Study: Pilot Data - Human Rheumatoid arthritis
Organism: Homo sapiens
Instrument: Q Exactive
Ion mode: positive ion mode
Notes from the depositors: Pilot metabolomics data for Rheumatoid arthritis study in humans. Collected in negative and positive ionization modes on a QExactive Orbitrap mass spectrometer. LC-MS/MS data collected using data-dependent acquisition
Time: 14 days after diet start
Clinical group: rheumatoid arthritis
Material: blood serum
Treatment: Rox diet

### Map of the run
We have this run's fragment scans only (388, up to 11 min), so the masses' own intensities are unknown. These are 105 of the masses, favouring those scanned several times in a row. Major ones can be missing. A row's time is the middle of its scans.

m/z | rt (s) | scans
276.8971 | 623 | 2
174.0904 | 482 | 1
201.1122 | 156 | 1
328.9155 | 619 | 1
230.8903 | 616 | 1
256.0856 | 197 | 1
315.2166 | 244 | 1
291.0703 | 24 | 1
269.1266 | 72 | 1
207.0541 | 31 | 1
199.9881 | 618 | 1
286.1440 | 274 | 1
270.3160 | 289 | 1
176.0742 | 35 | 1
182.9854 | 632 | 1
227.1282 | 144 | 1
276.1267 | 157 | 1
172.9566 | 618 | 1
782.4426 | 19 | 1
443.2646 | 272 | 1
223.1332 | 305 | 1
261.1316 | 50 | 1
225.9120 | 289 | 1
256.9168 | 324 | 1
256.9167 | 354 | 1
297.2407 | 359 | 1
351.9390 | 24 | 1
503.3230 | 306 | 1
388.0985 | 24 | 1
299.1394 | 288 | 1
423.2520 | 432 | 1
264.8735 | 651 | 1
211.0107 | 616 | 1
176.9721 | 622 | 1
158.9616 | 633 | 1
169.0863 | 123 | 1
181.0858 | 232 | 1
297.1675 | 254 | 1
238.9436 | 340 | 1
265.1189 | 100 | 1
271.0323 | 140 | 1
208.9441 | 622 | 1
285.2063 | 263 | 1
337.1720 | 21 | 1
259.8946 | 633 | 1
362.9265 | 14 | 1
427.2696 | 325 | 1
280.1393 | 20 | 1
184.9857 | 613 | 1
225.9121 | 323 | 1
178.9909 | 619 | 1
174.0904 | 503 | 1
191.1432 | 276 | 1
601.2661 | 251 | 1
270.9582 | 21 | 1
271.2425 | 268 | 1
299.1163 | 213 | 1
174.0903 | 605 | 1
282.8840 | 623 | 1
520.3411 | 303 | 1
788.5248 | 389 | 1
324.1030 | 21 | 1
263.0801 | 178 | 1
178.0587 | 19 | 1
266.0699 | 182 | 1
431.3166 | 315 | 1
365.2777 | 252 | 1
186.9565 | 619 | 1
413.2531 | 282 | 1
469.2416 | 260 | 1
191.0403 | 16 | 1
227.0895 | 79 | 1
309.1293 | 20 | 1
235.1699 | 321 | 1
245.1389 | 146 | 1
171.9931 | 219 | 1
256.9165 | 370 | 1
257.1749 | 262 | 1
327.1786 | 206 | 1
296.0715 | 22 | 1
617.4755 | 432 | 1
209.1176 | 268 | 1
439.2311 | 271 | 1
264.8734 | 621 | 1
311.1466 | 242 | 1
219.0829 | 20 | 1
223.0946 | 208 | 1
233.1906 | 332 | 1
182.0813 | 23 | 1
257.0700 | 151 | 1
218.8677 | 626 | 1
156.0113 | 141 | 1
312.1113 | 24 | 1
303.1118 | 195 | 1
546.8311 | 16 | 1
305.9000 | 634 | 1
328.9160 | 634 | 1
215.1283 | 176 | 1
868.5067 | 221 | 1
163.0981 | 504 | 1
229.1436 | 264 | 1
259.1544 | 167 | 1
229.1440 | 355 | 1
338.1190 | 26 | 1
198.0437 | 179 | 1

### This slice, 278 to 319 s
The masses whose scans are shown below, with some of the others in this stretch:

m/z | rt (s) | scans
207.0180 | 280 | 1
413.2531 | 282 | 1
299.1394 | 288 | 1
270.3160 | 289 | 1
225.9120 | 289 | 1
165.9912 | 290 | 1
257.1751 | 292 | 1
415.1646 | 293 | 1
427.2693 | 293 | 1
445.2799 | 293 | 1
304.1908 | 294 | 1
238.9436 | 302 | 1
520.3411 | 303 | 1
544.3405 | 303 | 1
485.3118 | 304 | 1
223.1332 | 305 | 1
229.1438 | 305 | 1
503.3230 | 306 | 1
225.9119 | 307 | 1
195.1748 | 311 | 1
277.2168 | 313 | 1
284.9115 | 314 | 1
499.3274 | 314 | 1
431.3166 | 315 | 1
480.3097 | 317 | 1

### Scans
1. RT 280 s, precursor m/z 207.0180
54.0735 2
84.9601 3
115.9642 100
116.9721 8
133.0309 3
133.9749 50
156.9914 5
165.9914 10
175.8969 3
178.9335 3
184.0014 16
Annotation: Reads as inorganic or metal-containing ion. This scan alone may not settle the call. Confidence 0.78.

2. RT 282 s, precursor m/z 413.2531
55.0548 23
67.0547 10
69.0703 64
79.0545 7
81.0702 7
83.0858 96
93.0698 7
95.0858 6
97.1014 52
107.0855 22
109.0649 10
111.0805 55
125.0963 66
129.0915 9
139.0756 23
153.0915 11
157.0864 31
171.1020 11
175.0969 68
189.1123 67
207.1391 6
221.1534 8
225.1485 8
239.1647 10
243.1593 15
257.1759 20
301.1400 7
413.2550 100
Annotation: Tentative formulas, best first: C22H37O7+ 0.86. Under C22H37O7+: fragment formulas: 257.1759 C14H25O4+, 243.1593 C13H23O4+, 239.1647 C14H23O3+, 225.1485 C13H21O3+, 221.1534 C14H21O2+, 207.1391 C13H19O2+, 189.1123 C9H17O4+, 175.0969 C8H15O4+, 171.1020 C9H15O3+, 157.0864 C8H13O3+, 153.0915 C9H13O2+, 139.0756 C8H11O2+, 129.0915 C7H13O2+, 125.0963 C8H13O+, 111.0805 C7H11O+, 109.0649 C7H9O+, 107.0855 C8H11+, 97.1014 C7H13+, 95.0858 C7H11+, 93.0698 C7H9+, 83.0858 C6H11+, 81.0702 C6H9+, 79.0545 C6H7+, 69.0703 C5H9+, 67.0547 C5H7+, 55.0548 C4H7+. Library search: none.

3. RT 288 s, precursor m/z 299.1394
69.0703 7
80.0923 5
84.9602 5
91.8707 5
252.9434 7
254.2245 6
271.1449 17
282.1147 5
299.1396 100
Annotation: Ion formula probably C17H19N2O3+.

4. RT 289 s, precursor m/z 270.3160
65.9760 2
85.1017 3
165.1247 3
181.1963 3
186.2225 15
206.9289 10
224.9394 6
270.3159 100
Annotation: Ion formula C18H40N+; adduct and structure open. This scan alone may not settle the call.

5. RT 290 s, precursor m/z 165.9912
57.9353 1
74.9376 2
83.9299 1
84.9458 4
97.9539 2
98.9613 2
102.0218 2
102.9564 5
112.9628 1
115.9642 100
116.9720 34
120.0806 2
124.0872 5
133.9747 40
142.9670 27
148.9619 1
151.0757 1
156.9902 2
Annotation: Reads as inorganic or metal-containing ion. Confidence 0.80.

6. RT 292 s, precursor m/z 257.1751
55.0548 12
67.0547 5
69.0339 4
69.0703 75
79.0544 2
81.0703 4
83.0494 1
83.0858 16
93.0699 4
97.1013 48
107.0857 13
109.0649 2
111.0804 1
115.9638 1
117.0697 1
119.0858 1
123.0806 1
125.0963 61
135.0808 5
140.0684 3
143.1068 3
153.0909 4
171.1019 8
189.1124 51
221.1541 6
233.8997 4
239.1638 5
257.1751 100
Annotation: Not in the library, but it fragments like Azelaic acid (O=C(O)CCCCCCCC(=O)O) offset by +68.0626 = +C5H8. Ion C14H25O4+, neutral C14H24O4. The scaffold is a hypothesis.
Peak formulas, by exact mass:
  55.0548: C4H7+
  67.0547: C5H7+
  69.0339: C4H5O+
  69.0703: C5H9+
  79.0544: C6H7+
  81.0703: C6H9+
  83.0494: C5H7O+
  83.0858: C6H11+
  93.0699: C7H9+
  97.1013: C7H13+
  107.0857: C8H11+
  111.0804: C7H11O+
  117.0697: C9H9+
  123.0806: C8H11O+
  125.0963: C8H13O+
  135.0808: C9H11O+
  143.1068: C8H15O2+
  153.0909: C9H13O2+
  171.1019: C9H15O3+
  189.1124: C9H17O4+
  221.1541: C14H21O2+
  239.1638: C14H23O3+
  257.1751: precursor

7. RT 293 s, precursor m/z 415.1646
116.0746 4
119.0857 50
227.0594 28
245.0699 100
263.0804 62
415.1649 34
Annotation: Low-mass fragments fit 119.0857 C9H11+. Tentative formulas, best first: C16H33O8P2+ 0.09. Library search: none.

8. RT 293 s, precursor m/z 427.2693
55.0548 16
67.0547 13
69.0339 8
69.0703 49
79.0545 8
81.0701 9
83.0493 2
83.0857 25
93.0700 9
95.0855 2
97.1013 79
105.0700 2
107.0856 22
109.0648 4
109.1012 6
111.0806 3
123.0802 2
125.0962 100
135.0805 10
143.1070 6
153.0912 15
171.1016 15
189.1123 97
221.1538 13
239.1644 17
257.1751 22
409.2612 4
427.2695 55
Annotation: Ion formula probably C23H39O7+. Confidence 0.51.
Peak formulas, by exact mass:
  55.0548: C4H7+
  67.0547: C5H7+
  69.0339: C4H5O+
  69.0703: C5H9+
  79.0545: C6H7+
  81.0701: C6H9+
  83.0857: C6H11+
  93.0700: C7H9+
  97.1013: C7H13+
  107.0856: C8H11+
  109.1012: C8H13+
  125.0962: C8H13O+
  135.0805: C9H11O+
  143.1070: C8H15O2+
  153.0912: C9H13O2+
  171.1016: C9H15O3+
  189.1123: C9H17O4+
  221.1538: C14H21O2+
  239.1644: C14H23O3+
  257.1751: C14H25O4+
  427.2695: precursor

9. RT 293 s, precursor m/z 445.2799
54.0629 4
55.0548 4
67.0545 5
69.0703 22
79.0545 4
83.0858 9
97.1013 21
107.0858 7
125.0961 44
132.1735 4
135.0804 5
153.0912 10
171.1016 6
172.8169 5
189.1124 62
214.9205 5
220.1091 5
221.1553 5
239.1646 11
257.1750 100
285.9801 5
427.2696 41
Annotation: Ion C23H41O8+, likely [M+H]+ of C23H40O8; structure open. Confidence 0.98.
Chance of each structure for C23H40O8 [M+H]+:
  CC(C)(COC(=O)CCCCCCCC(=O)O)COC(=O)CCCCCCCC(=O)O (in silico) (14%)
  other (86%)
Peak formulas, by exact mass:
  67.0545: C5H7+
  69.0703: C5H9+
  79.0545: C6H7+
  83.0858: C6H11+
  97.1013: C7H13+
  107.0858: C8H11+
  125.0961: C8H13O+
  135.0804: C9H11O+
  153.0912: C9H13O2+
  171.1016: C9H15O3+
  189.1124: C9H17O4+
  239.1646: C14H23O3+
  257.1750: C14H25O4+
  427.2696: C23H39O7+

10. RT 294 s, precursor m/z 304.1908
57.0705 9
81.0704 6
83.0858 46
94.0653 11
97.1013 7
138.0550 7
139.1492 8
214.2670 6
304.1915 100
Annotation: Ion formula C18H26NO3+; adduct and structure open. Confidence 1.00. Class: Benzene and substituted derivatives.
Peak formulas, by exact mass:
  57.0705: C4H9+
  81.0704: C6H9+
  83.0858: C6H11+
  94.0653: C6H8N+
  97.1013: C7H13+
  138.0550: C7H8NO2+
  139.1492: C10H19+
  304.1915: precursor

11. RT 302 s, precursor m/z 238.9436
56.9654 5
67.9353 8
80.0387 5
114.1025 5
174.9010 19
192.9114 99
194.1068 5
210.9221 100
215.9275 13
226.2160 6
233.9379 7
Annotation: Reads as inorganic or metal-containing ion. Confidence 0.80.

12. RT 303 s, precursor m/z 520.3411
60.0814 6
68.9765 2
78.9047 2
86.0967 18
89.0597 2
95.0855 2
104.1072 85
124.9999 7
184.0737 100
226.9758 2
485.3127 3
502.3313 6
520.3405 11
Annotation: Level 3: LPC 18:2 | C26H50NO7P | [M+H]+.
Peak formulas, by exact mass:
  60.0814: C3H10N+
  86.0967: C5H12N+
  104.1072: C5H14NO+
  124.9999: C2H6O4P+
  184.0737: C5H15NO4P+
  502.3313: C26H49NO6P+
  520.3405: precursor

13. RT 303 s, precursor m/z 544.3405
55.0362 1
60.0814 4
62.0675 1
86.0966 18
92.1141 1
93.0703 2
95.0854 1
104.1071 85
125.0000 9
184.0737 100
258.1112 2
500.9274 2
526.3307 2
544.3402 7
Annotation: Level 3: LPC 20:4 | C28H50NO7P | [M+H]+. Double-bond position and branching are not determined.
Peak formulas, by exact mass:
  86.0966: C5H12N+
  104.1071: C5H14NO+
  125.0000: C2H6O4P+
  184.0737: C5H15NO4P+
  544.3402: precursor

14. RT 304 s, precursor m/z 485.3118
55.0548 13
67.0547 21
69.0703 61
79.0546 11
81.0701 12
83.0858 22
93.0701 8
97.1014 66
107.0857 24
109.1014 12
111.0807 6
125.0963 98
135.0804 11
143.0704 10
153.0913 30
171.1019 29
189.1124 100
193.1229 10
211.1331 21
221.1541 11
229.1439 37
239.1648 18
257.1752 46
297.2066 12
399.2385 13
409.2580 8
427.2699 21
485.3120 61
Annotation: Ion formula probably C26H45O8+. Confidence 0.69.
Peak formulas, by exact mass:
  55.0548: C4H7+
  67.0547: C5H7+
  69.0703: C5H9+
  79.0546: C6H7+
  81.0701: C6H9+
  83.0858: C6H11+
  93.0701: C7H9+
  97.1014: C7H13+
  107.0857: C8H11+
  109.1014: C8H13+
  111.0807: C7H11O+
  125.0963: C8H13O+
  135.0804: C9H11O+
  143.0704: C7H11O3+
  153.0913: C9H13O2+
  171.1019: C9H15O3+
  189.1124: C9H17O4+
  193.1229: C12H17O2+
  211.1331: C12H19O3+
  221.1541: C14H21O2+
  229.1439: C12H21O4+
  239.1648: C14H23O3+
  257.1752: C14H25O4+
  297.2066: C17H29O4+
  399.2385: C21H35O7+
  409.2580: C23H37O6+
  427.2699: C23H39O7+
  485.3120: precursor

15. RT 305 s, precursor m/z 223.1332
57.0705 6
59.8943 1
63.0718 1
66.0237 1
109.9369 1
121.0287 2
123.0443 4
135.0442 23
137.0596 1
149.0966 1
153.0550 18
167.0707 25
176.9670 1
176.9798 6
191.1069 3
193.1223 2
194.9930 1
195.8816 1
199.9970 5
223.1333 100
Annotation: Ion formula C13H19O3+; adduct and structure open. Confidence 0.99.
Peak formulas, by exact mass:
  57.0705: C4H9+
  121.0287: C7H5O2+
  123.0443: C7H7O2+
  135.0442: C8H7O2+
  137.0596: C8H9O2+
  149.0966: C10H13O+
  153.0550: C8H9O3+
  167.0707: C9H11O3+
  191.1069: C12H15O2+
  193.1223: C12H17O2+
  223.1333: precursor

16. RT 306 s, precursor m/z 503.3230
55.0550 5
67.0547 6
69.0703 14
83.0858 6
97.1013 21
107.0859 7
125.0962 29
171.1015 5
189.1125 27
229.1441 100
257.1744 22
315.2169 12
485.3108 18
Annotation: Ion C26H47O9+, likely [M+H]+ of C26H46O9; structure open. Confidence 0.77.
Peak formulas, by exact mass:
  55.0550: C4H7+
  67.0547: C5H7+
  69.0703: C5H9+
  83.0858: C6H11+
  97.1013: C7H13+
  107.0859: C8H11+
  125.0962: C8H13O+
  171.1015: C9H15O3+
  189.1125: C9H17O4+
  229.1441: C12H21O4+
  257.1744: C14H25O4+
  315.2169: C17H31O5+
  485.3108: C26H45O8+

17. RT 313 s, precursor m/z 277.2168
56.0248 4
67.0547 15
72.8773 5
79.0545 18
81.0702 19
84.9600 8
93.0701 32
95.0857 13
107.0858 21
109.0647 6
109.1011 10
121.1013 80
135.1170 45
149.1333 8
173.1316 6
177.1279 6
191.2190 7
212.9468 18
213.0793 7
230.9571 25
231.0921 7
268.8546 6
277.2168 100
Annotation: Ion formula C18H29O2+; adduct and structure open. Confidence 1.00. Class: Fatty Acyls.
Peak formulas, by exact mass:
  67.0547: C5H7+
  79.0545: C6H7+
  81.0702: C6H9+
  93.0701: C7H9+
  95.0857: C7H11+
  107.0858: C8H11+
  109.0647: C7H9O+
  109.1011: C8H13+
  121.1013: C9H13+
  135.1170: C10H15+
  149.1333: C11H17+
  177.1279: C12H17O+
  277.2168: precursor

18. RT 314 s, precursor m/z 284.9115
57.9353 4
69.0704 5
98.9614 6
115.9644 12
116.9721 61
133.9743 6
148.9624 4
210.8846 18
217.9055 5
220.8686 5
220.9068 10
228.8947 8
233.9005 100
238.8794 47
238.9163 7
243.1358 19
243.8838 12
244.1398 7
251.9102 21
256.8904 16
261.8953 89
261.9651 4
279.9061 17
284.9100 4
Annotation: Reads as inorganic or metal-containing ion. Confidence 0.80.

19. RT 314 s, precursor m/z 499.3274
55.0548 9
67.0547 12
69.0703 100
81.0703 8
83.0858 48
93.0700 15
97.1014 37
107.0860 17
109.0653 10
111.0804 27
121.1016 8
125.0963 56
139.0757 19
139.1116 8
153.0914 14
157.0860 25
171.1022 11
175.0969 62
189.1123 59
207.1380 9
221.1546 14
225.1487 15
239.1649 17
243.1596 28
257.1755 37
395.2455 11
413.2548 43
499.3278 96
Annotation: Ion formula probably C27H47O8+. Confidence 0.54.
Peak formulas, by exact mass:
  55.0548: C4H7+
  67.0547: C5H7+
  69.0703: C5H9+
  81.0703: C6H9+
  83.0858: C6H11+
  93.0700: C7H9+
  97.1014: C7H13+
  107.0860: C8H11+
  109.0653: C7H9O+
  111.0804: C7H11O+
  121.1016: C9H13+
  125.0963: C8H13O+
  139.0757: C8H11O2+
  139.1116: C9H15O+
  153.0914: C9H13O2+
  157.0860: C8H13O3+
  171.1022: C9H15O3+
  175.0969: C8H15O4+
  189.1123: C9H17O4+
  207.1380: C13H19O2+
  221.1546: C14H21O2+
  225.1487: C13H21O3+
  239.1649: C14H23O3+
  243.1596: C13H23O4+
  257.1755: C14H25O4+
  413.2548: C22H37O7+
  499.3278: precursor

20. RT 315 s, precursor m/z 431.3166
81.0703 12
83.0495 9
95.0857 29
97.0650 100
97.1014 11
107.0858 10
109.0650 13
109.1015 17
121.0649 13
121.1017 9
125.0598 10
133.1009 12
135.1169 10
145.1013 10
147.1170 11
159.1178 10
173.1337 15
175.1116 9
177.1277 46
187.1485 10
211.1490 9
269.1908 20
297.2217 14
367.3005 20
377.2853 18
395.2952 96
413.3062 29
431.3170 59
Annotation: CC(CCCC(C)C1CCC2C3C(O)CC4=CC(=O)CCC4(C)C3CCC12C)C(=O)O; C27H42O4, [M+H]+. No standard was run. Confidence 0.95. Class: Steroids and steroid derivatives.
Chance of each structure for C27H42O4 [M+H]+:
  CC(CCCC(C)C1CCC2C3C(O)CC4=CC(=O)CCC4(C)C3CCC12C)C(=O)O (95%)
  other (5%)
Peak formulas, by exact mass:
  81.0703: C6H9+
  83.0495: C5H7O+
  95.0857: C7H11+
  97.0650: C6H9O+
  97.1014: C7H13+
  107.0858: C8H11+
  109.0650: C7H9O+
  109.1015: C8H13+
  121.0649: C8H9O+
  121.1017: C9H13+
  125.0598: C7H9O2+
  133.1009: C10H13+
  135.1169: C10H15+
  145.1013: C11H13+
  147.1170: C11H15+
  159.1178: C12H15+
  173.1337: C13H17+
  175.1116: C12H15O+
  177.1277: C12H17O+
  187.1485: C14H19+
  211.1490: C16H19+
  269.1908: C19H25O+
  297.2217: C21H29O+
  367.3005: C26H39O+
  377.2853: C27H37O+
  395.2952: C27H39O2+
  413.3062: C27H41O3+
  431.3170: precursor

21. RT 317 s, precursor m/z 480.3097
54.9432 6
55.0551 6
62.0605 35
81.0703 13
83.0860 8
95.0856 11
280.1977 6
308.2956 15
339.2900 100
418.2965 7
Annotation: [M+H]+ of LPE 18:1, C23H46NO7P (rule-based lipid annotation). Double-bond position and branching are not determined.
Peak formulas, by exact mass:
  55.0551: C4H7+
  62.0605: C2H8NO+
  81.0703: C6H9+
  83.0860: C6H11+
  95.0856: C7H11+
  308.2956: C20H38NO+
  339.2900: C21H39O3+

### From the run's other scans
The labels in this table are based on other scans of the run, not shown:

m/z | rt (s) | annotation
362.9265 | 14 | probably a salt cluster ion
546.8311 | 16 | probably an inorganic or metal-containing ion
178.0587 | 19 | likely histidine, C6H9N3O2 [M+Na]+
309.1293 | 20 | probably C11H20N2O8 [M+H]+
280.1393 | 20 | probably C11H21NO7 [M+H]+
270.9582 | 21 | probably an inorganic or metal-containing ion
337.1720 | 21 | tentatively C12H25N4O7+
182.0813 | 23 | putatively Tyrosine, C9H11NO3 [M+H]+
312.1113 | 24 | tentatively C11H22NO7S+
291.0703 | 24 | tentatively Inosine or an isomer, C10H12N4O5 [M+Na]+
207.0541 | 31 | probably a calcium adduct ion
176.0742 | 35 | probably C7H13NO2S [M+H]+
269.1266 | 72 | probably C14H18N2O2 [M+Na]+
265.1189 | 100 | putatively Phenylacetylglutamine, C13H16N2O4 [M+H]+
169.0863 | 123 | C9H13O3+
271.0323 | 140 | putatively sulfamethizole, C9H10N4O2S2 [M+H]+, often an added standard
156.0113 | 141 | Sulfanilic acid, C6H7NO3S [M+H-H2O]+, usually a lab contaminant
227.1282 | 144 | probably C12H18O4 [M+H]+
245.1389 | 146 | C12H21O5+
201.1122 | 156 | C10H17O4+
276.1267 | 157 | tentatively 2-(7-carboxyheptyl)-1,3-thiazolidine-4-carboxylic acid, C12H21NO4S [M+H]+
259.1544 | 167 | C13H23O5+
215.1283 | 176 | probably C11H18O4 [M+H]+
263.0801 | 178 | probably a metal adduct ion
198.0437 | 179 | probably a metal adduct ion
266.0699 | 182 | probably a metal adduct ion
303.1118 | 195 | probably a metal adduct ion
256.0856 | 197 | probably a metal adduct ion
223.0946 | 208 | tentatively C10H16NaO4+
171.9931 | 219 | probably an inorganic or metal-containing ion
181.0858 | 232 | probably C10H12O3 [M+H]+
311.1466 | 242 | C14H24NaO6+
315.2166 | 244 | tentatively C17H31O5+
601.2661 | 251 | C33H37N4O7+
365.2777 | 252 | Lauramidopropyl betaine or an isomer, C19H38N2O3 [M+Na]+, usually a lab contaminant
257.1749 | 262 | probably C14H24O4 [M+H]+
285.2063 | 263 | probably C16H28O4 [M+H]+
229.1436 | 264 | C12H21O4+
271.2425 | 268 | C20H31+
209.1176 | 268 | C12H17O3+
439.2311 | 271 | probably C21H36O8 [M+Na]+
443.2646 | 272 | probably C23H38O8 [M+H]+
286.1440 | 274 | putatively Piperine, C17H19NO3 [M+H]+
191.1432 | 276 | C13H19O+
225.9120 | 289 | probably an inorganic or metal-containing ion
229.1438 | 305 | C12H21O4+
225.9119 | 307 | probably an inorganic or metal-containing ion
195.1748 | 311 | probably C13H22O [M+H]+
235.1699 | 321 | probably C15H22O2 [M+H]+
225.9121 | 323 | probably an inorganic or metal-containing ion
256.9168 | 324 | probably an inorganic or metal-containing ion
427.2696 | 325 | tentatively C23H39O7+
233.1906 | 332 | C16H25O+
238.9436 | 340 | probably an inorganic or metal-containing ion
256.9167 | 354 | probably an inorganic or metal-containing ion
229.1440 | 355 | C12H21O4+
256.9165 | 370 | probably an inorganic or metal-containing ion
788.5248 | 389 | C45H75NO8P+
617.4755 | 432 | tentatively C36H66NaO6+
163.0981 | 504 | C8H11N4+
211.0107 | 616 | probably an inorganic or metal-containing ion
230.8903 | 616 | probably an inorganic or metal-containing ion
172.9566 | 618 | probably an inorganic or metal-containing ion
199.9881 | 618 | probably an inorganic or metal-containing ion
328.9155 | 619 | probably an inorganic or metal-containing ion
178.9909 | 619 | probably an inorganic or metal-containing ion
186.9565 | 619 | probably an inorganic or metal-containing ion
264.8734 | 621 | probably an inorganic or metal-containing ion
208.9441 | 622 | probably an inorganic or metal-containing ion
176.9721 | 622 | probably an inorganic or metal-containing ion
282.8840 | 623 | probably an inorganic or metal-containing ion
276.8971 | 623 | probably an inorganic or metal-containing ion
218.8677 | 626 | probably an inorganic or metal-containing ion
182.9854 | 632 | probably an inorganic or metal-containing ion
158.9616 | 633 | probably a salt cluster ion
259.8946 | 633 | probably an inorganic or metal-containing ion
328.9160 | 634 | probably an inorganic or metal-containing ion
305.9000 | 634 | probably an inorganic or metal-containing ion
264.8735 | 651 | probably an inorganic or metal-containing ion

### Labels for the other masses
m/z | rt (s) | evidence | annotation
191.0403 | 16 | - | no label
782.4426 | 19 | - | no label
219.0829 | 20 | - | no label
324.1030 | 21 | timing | probably [M+2Na-H]+ of the molecule that gives 280.1393 (C11H21NO7)
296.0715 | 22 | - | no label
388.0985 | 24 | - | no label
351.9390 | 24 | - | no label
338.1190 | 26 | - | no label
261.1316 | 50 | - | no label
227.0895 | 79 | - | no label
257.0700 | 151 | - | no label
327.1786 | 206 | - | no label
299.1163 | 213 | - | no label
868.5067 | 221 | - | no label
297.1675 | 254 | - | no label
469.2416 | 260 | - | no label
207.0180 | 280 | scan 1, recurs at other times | probably an inorganic or metal-containing ion (perhaps background, or a peak's tail)
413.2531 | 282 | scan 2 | no label
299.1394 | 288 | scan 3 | tentatively C17H19N2O3+
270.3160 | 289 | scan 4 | probably C18H40N+
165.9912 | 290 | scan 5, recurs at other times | probably an inorganic or metal-containing ion (perhaps background, or a peak's tail)
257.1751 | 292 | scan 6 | C14H25O4+
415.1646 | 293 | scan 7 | no label
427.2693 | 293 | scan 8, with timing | probably [M+H-H2O]+ of the molecule that gives 445.2799 (C23H40O8)
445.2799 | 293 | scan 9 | probably C23H40O8 [M+H]+
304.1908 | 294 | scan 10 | C18H26NO3+
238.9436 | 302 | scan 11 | probably an inorganic or metal-containing ion
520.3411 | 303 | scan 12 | LPC 18:2, C26H50NO7P [M+H]+
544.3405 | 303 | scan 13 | LPC 20:4, C28H50NO7P [M+H]+
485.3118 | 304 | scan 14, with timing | probably [M+H-H2O]+ of the molecule that gives 503.3230 (C26H46O9)
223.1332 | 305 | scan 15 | C13H19O3+
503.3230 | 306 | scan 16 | probably C26H46O9 [M+H]+
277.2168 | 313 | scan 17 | C18H29O2+
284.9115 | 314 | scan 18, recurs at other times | probably an inorganic or metal-containing ion (perhaps background, or a peak's tail)
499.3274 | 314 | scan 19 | tentatively C27H47O8+
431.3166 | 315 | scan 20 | CC(CCCC(C)C1CCC2C3C(O)CC4=CC(=O)CCC4(C)C3CCC12C)C(=O)O, C27H42O4 [M+H]+
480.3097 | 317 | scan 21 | LPE 18:1, C23H46NO7P [M+H]+
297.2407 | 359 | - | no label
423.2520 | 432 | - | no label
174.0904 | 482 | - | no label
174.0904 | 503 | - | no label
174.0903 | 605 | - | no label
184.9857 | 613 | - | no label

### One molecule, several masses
- At 20 s, 2 masses probably come from one molecule, C11H21NO7: 280.1393 [M+H]+ and 324.1030 [M+2Na-H]+.
- At 293 s, 2 masses probably come from one molecule, C23H40O8: 445.2799 [M+H]+ and 427.2693 [M+H-H2O]+.
- At 306 s, 2 masses probably come from one molecule, C26H46O9: 503.3230 [M+H]+ and 485.3118 [M+H-H2O]+.